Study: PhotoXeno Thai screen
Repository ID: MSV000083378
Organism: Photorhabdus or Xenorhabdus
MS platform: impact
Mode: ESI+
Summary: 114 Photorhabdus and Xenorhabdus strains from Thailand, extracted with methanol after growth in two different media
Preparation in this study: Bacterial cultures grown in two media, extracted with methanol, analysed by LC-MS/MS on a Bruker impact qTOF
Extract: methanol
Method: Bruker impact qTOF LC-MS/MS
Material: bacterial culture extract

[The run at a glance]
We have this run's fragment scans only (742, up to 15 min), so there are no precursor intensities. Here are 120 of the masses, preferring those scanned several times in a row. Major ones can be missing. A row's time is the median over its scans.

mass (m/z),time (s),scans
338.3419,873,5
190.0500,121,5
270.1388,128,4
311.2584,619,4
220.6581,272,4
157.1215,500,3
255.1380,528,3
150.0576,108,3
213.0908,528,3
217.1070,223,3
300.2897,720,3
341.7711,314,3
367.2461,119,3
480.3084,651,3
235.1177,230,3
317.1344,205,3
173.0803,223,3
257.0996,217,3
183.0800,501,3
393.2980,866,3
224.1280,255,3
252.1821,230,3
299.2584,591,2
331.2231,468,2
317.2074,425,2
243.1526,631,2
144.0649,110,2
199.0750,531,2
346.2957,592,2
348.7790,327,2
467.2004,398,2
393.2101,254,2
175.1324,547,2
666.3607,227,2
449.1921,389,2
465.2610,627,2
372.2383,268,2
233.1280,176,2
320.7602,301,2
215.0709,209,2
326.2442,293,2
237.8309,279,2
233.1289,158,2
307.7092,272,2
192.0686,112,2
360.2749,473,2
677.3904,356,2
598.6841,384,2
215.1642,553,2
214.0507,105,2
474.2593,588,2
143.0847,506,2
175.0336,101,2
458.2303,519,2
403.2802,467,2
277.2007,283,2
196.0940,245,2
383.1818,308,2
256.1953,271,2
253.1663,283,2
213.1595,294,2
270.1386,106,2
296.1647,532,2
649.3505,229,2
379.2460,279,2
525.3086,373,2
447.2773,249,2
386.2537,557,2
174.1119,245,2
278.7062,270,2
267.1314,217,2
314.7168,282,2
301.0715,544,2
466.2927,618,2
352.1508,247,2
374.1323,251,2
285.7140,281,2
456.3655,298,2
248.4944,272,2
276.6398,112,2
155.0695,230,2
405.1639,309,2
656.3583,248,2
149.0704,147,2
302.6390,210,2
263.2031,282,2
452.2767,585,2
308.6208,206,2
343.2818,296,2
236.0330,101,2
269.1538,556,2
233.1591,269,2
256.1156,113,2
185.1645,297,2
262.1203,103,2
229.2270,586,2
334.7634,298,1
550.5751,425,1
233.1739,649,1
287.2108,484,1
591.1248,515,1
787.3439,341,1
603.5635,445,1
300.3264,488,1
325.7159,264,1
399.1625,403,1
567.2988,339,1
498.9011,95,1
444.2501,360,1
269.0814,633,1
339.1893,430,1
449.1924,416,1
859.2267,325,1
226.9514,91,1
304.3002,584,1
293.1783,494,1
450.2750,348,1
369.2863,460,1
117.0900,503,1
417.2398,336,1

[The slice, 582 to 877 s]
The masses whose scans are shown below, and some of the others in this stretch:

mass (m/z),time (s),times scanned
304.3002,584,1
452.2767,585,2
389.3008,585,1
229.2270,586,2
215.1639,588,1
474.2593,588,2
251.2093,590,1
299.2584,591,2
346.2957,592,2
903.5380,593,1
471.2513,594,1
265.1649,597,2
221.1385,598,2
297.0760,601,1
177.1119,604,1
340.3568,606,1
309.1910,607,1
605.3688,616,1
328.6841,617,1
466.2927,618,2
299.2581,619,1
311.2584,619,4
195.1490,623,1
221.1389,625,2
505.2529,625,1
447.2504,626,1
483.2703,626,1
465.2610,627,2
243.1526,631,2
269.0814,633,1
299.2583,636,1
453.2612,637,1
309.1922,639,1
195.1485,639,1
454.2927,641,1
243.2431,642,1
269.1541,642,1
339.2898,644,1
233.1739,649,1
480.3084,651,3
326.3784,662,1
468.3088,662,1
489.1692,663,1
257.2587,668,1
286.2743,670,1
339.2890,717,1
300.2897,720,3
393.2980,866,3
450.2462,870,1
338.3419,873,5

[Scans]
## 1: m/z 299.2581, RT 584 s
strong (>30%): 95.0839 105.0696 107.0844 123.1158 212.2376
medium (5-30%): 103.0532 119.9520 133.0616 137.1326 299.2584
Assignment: Best ion formula, uncertain: C18H35O3+. A better scan would help confirm this. Much of the strong signal is not assigned to this ion.

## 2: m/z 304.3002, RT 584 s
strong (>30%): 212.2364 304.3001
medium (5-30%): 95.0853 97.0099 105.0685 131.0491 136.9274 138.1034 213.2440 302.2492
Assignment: [M]+ of C21H38N; a weak lead is Benzododecinium, CCCCCCCCCCCC[N+](C)(C)Cc1ccccc1 or something close to it. Estimated probability 0.58.
Peak formulas, by exact mass:
  304.3001 = precursor
  212.2364 = C14H30N+
  105.0685 = C8H9+
  95.0853 = C7H11+

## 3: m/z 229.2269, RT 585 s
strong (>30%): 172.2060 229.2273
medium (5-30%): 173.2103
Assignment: By mass alone: 172.2060 C11H26N+. Ranked ion formulas (unconfirmed): C13H29N2O+ 0.10. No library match.

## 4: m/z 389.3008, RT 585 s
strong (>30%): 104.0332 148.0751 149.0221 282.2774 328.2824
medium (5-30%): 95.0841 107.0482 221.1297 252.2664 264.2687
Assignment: By mass alone: 104.0332 C3H6NO3+. No confident formula. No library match.

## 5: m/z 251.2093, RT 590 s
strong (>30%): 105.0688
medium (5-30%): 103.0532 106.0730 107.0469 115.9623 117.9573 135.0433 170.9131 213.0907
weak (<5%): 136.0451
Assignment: Ion C13H28N2NaO+, likely [M+Na]+ of C13H28N2O; structure open. Another ion of the same compound would help confirm this. Estimated probability 0.82.
Peak formulas, by exact mass:
  105.0688 = C8H9+

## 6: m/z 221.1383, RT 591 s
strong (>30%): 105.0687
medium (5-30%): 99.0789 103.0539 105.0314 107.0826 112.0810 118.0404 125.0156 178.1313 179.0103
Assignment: Losses from the precursor: HNCO to 178.1313. Ranked ion formulas (unconfirmed): C10H21O5+ 0.10. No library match.

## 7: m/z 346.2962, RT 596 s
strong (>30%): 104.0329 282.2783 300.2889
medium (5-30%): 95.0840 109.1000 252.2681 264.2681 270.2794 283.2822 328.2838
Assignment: Best ion formula, uncertain: C19H40NO4+. A better scan would help confirm this. Estimated probability 0.59.
Peak formulas, by exact mass:
  328.2838 = C19H38NO3+
  300.2889 = C18H38NO2+
  282.2783 = C18H36NO+
  270.2794 = C17H36NO+
  264.2681 = C18H34N+
  252.2681 = C17H34N+
  109.1000 = C8H13+
  104.0329 = C3H6NO3+
  95.0840 = C7H11+

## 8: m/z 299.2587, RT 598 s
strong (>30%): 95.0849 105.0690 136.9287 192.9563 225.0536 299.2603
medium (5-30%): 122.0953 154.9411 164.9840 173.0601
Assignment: No confident formula. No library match.

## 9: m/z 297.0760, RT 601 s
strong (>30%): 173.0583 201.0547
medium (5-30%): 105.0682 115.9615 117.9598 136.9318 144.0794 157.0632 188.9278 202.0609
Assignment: No confident formula. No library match.

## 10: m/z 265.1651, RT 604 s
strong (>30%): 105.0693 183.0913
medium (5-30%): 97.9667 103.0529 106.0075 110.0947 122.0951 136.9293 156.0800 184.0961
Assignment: Ranked ion formulas (unconfirmed): C18H21N2+ 0.10. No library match.

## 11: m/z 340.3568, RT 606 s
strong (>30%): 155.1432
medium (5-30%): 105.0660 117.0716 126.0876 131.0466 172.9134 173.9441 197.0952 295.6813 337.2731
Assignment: Best ion formula, uncertain: C22H46NO+. A better scan would help confirm this. Much of the strong signal is not assigned to this ion.

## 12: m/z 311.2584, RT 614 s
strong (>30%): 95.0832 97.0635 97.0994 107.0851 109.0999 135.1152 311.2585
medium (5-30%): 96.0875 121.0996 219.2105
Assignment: Best ion formula, uncertain: C19H35O3+. Estimated probability 0.59.
Peak formulas, by exact mass:
  311.2585 = precursor
  219.2105 = C16H27+
  135.1152 = C10H15+
  121.0996 = C9H13+
  109.0999 = C8H13+
  107.0851 = C8H11+
  97.0994 = C7H13+
  97.0635 = C6H9O+
  95.0832 = C7H11+

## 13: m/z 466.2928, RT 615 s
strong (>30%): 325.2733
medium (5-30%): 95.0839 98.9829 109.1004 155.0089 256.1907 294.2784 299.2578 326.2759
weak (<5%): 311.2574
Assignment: A weak lead: LPE 17:1, C22H44NO7P, [M+H]+. Estimated probability 0.51.
Peak formulas, by exact mass:
  325.2733 = C20H37O3+
  311.2574 = C19H35O3+
  299.2578 = C18H35O3+
  294.2784 = C19H36NO+
  256.1907 = C14H26NO3+
  155.0089 = C3H8O5P+
  109.1004 = C8H13+
  98.9829 = H4O4P+
  95.0839 = C7H11+

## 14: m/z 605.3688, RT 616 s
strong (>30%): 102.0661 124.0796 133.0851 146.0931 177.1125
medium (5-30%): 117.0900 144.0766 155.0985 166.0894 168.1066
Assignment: Best ion formula, uncertain: C27H57O14+. Estimated probability 0.68.
Ranked candidates for C27H56O14 [M+H]+:
  COCCOCCOCCOCCOCCOCCOCCOCCOCCOCCOCCOCCOCCO, p=0.39
  none of these, p=0.61
Peak formulas, by exact mass:
  177.1125 = C8H17O4+
  133.0851 = C6H13O3+
  117.0900 = C6H13O2+

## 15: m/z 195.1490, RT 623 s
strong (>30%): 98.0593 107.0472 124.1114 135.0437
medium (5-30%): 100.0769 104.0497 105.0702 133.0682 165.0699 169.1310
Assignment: By mass alone: 100.0769 C5H10NO+. No confident formula. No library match.

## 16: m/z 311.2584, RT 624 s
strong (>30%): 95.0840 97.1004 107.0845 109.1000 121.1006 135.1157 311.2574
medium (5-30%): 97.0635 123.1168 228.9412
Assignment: By mass alone: 123.1168 C9H15+, 97.1004 C7H13+. Ranked ion formulas (unconfirmed): C19H35O3+ 0.25. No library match.

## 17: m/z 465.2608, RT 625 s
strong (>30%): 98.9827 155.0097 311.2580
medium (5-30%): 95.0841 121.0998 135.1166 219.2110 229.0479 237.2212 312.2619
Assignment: The ion is C22H42O8P+. Estimated probability 0.91. Likely class: Glycerophospholipids.
Peak formulas, by exact mass:
  311.2580 = C19H35O3+
  237.2212 = C16H29O+
  219.2110 = C16H27+
  155.0097 = C3H8O5P+
  135.1166 = C10H15+
  121.0998 = C9H13+
  98.9827 = H4O4P+
  95.0841 = C7H11+

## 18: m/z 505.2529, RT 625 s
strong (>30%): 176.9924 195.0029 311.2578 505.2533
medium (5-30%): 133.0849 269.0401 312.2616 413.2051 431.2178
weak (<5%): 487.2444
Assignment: Lipid LPG 16:1 (C22H43O9P, [M+Na]+); chains and positions are not fixed. Estimated probability 0.95.
Peak formulas, by exact mass:
  505.2533 = precursor
  487.2444 = C22H41NaO8P+
  311.2578 = C19H35O3+
  133.0849 = C6H13O3+

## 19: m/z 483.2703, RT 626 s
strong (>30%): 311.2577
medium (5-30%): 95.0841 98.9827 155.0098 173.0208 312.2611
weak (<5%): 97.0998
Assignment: Appears at about the same time as scan 18, and together they fit one molecule, C22H43O9P, as [M+Na]+ there and [M+H]+ here. That would make the ion C22H44O9P+.
Peak formulas, by exact mass:
  311.2577 = C19H35O3+
  155.0098 = C3H8O5P+
  98.9827 = H4O4P+
  97.0998 = C7H13+
  95.0841 = C7H11+

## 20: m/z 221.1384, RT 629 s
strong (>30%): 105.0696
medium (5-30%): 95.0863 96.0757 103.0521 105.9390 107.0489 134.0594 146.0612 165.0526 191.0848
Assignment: By mass alone: 95.0863 C7H11+. Ranked ion formulas (unconfirmed): C10H21O5+ 0.12. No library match.

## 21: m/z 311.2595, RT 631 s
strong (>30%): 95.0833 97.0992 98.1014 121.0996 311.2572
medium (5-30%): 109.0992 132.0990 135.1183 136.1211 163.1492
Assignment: Best ion formula, uncertain: C19H35O3+. A better scan would help confirm this. Much of the strong signal is not assigned to this ion.

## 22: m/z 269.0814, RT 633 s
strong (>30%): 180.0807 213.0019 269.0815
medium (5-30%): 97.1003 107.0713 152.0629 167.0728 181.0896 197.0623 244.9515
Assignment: The ion is C16H13O4+. A better scan would help confirm this. Much of the strong signal is not assigned to this ion.

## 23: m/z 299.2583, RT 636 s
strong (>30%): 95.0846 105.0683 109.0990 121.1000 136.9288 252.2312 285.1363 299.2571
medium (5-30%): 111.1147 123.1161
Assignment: Best ion formula, uncertain: C18H35O3+. Much of the strong signal is not assigned to this ion.

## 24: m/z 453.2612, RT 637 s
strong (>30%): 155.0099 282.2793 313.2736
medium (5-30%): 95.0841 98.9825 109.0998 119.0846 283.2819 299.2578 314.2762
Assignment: Ion C21H42O8P+, likely [M+H]+ of C21H41O8P; structure open. Estimated probability 0.74. Likely class: Glycerophospholipids. A better scan would help confirm this.
Peak formulas, by exact mass:
  313.2736 = C19H37O3+
  299.2578 = C18H35O3+
  119.0846 = C9H11+
  109.0998 = C8H13+
  98.9825 = H4O4P+
  95.0841 = C7H11+

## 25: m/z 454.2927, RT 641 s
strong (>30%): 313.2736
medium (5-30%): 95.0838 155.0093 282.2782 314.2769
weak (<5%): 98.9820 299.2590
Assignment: Tentative: LPE 16:0 (C21H44NO7P, [M+H]+).
Peak formulas, by exact mass:
  313.2736 = C19H37O3+
  282.2782 = C18H36NO+
  155.0093 = C3H8O5P+
  95.0838 = C7H11+

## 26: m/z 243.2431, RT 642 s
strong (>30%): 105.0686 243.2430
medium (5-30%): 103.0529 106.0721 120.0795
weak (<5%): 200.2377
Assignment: Ranked ion formulas (unconfirmed): C14H31N2O+ 0.25. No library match.

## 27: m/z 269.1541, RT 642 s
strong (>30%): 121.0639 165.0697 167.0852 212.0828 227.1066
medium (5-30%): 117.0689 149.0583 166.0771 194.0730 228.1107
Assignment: Reads as calcium adduct ion (CaC15H26Na+). Estimated probability 0.55.

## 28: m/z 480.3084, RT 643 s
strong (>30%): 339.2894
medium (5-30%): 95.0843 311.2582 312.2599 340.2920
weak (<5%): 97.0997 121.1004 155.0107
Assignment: Level 3: C23H46NO7P | [M+H]+ | LPE 18:1 or isomer.
Peak formulas, by exact mass:
  339.2894 = C21H39O3+
  121.1004 = C9H13+
  97.0997 = C7H13+
  95.0843 = C7H11+

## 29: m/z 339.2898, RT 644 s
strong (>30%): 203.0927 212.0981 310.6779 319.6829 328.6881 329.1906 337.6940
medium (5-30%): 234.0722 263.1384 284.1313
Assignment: The ion is C21H39O3+. Possibly formed in the source. Much of the strong signal is not assigned to this ion.

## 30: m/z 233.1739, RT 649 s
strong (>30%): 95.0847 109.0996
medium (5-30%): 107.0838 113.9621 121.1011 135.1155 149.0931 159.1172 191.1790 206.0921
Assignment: Ranked ion formulas (unconfirmed): C12H25O4+ 0.38. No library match.

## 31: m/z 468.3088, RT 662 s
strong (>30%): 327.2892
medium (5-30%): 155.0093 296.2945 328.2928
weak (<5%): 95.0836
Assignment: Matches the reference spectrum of LPE 17:0: C22H46NO7P, ion [M+H]+.
Peak formulas, by exact mass:
  327.2892 = C20H39O3+
  296.2945 = C19H38NO+
  155.0093 = C3H8O5P+
  95.0836 = C7H11+

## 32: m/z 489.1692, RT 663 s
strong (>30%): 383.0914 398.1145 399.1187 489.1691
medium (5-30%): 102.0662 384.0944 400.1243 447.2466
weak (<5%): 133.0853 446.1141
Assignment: Ranked ion formulas (unconfirmed): C23H30NaO10+ 0.20; C18H34O13P+ 0.09. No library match.

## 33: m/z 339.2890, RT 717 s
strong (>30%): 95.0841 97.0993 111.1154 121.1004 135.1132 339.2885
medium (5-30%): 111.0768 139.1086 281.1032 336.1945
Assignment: Best ion formula, uncertain: C21H39O3+.

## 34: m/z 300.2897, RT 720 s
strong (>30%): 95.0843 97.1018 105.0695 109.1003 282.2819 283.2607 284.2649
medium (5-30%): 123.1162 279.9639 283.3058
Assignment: Best ion formula, uncertain: C18H38NO2+. Much of the strong signal is not assigned to this ion.

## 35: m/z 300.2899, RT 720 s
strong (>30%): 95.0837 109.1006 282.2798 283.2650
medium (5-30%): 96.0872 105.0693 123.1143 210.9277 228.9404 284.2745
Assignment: Likely Palmitoylethanolamide, CCCCCCCCCCCCCCCC(=O)NCCO or a close isomer (C18H37NO2, [M+H]+). Estimated probability 0.84.
Ranked candidates for C18H37NO2 [M+H]+:
  Palmitoylethanolamide, CCCCCCCCCCCCCCCC(=O)NCCO, p=0.35
  none of these, p=0.65
Peak formulas, by exact mass:
  282.2798 = C18H36NO+
  123.1143 = C9H15+
  109.1006 = C8H13+
  105.0693 = C8H9+
  95.0837 = C7H11+

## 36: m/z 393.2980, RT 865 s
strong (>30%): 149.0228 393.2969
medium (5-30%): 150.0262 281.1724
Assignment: Ion C22H42NaO4+, likely [M+Na]+ of C22H42O4; structure open.

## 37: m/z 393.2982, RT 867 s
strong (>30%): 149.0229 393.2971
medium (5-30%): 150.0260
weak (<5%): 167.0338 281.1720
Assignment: Ion C22H42NaO4+, likely [M+Na]+ of C22H42O4; structure open.

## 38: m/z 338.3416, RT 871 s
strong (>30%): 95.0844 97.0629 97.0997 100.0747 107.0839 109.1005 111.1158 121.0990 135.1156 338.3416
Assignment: C22H43NO, [M+H]+: FA 22:1 amide or an isomer (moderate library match).
Peak formulas, by exact mass:
  338.3416 = precursor
  135.1156 = C10H15+
  121.0990 = C9H13+
  111.1158 = C8H15+
  109.1005 = C8H13+
  107.0839 = C8H11+
  100.0747 = C5H10NO+
  97.0997 = C7H13+
  95.0844 = C7H11+

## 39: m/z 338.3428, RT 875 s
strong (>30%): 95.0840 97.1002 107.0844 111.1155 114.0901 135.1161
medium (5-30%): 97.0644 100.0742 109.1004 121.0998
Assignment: A weak lead: FA 22:1 amide, C22H43NO, [M+H]+. Estimated probability 0.94.
Peak formulas, by exact mass:
  135.1161 = C10H15+
  121.0998 = C9H13+
  114.0901 = C6H12NO+
  111.1155 = C8H15+
  109.1004 = C8H13+
  107.0844 = C8H11+
  100.0742 = C5H10NO+
  97.1002 = C7H13+
  97.0644 = C6H9O+
  95.0840 = C7H11+

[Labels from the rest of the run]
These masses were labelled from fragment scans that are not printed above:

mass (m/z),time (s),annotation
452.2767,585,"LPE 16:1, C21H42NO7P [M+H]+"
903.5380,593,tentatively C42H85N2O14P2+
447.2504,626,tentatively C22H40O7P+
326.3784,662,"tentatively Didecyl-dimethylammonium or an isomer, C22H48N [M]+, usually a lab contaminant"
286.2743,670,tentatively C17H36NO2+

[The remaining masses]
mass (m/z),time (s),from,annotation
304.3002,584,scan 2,"tentatively Benzododecinium or an isomer, C21H38N [M]+, usually a lab contaminant"
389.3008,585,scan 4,no label
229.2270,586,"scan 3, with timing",probably [M+H]+ of the molecule that gives 251.2093 (C13H28N2O)
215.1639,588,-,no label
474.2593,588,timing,probably [M+Na]+ of the molecule that gives 452.2767 (LPE 16:1)
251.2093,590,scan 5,probably C13H28N2O [M+Na]+
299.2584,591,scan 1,tentatively C18H35O3+ (the spectrum may be mixed)
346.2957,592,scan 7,tentatively C19H40NO4+
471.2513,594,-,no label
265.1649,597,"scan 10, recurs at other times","no label (perhaps background, or a peak's tail)"
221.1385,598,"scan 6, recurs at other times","no label (perhaps background, or a peak's tail)"
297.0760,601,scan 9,no label
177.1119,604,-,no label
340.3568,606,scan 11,tentatively C22H46NO+ (the spectrum may be mixed)
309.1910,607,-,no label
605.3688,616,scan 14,tentatively C27H57O14+
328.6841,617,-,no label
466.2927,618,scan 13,"tentatively LPE 17:1, C22H44NO7P [M+H]+"
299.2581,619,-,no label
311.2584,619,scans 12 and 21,tentatively C19H35O3+
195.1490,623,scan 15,no label
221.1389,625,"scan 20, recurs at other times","no label (perhaps background, or a peak's tail)"
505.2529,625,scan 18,"LPG 16:1, C22H43O9P [M+Na]+"
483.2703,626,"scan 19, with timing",probably [M+H]+ of the molecule that gives 505.2529 (LPG 16:1)
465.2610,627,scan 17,C22H42O8P+
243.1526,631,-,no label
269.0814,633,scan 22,probably C16H13O4+ (the spectrum may be mixed)
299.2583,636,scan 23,tentatively C18H35O3+ (the spectrum may be mixed)
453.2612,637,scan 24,probably C21H41O8P [M+H]+
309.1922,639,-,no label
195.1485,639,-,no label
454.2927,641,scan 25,"tentatively LPE 16:0 or an isomer, C21H44NO7P [M+H]+"
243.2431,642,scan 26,no label
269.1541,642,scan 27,probably a calcium adduct ion
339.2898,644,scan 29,probably C21H39O3+ (the spectrum may be mixed)
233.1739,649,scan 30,no label
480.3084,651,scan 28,"tentatively LPE 18:1 or an isomer, C23H46NO7P [M+H]+"
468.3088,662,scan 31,"putatively LPE 17:0, C22H46NO7P [M+H]+"
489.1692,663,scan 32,no label
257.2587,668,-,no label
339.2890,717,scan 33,tentatively C21H39O3+
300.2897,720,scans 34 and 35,"likely Palmitoylethanolamide or an isomer, C18H37NO2 [M+H]+"
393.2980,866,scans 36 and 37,probably C22H42O4 [M+Na]+
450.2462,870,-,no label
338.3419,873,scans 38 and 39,"tentatively FA 22:1 amide or an isomer, C22H43NO [M+H]+, usually a lab contaminant"

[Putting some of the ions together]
- At 585 s, 2 masses probably come from one molecule, LPE 16:1 (C21H42NO7P): 452.2767 [M+H]+ and 474.2593 [M+Na]+.
- At 590 s, 2 masses probably come from one molecule, C13H28N2O: 251.2093 [M+Na]+ and 229.2270 [M+H]+.
- At 625 s, 2 masses probably come from one molecule, LPG 16:1 (C22H43O9P): 505.2529 [M+Na]+ and 483.2703 [M+H]+.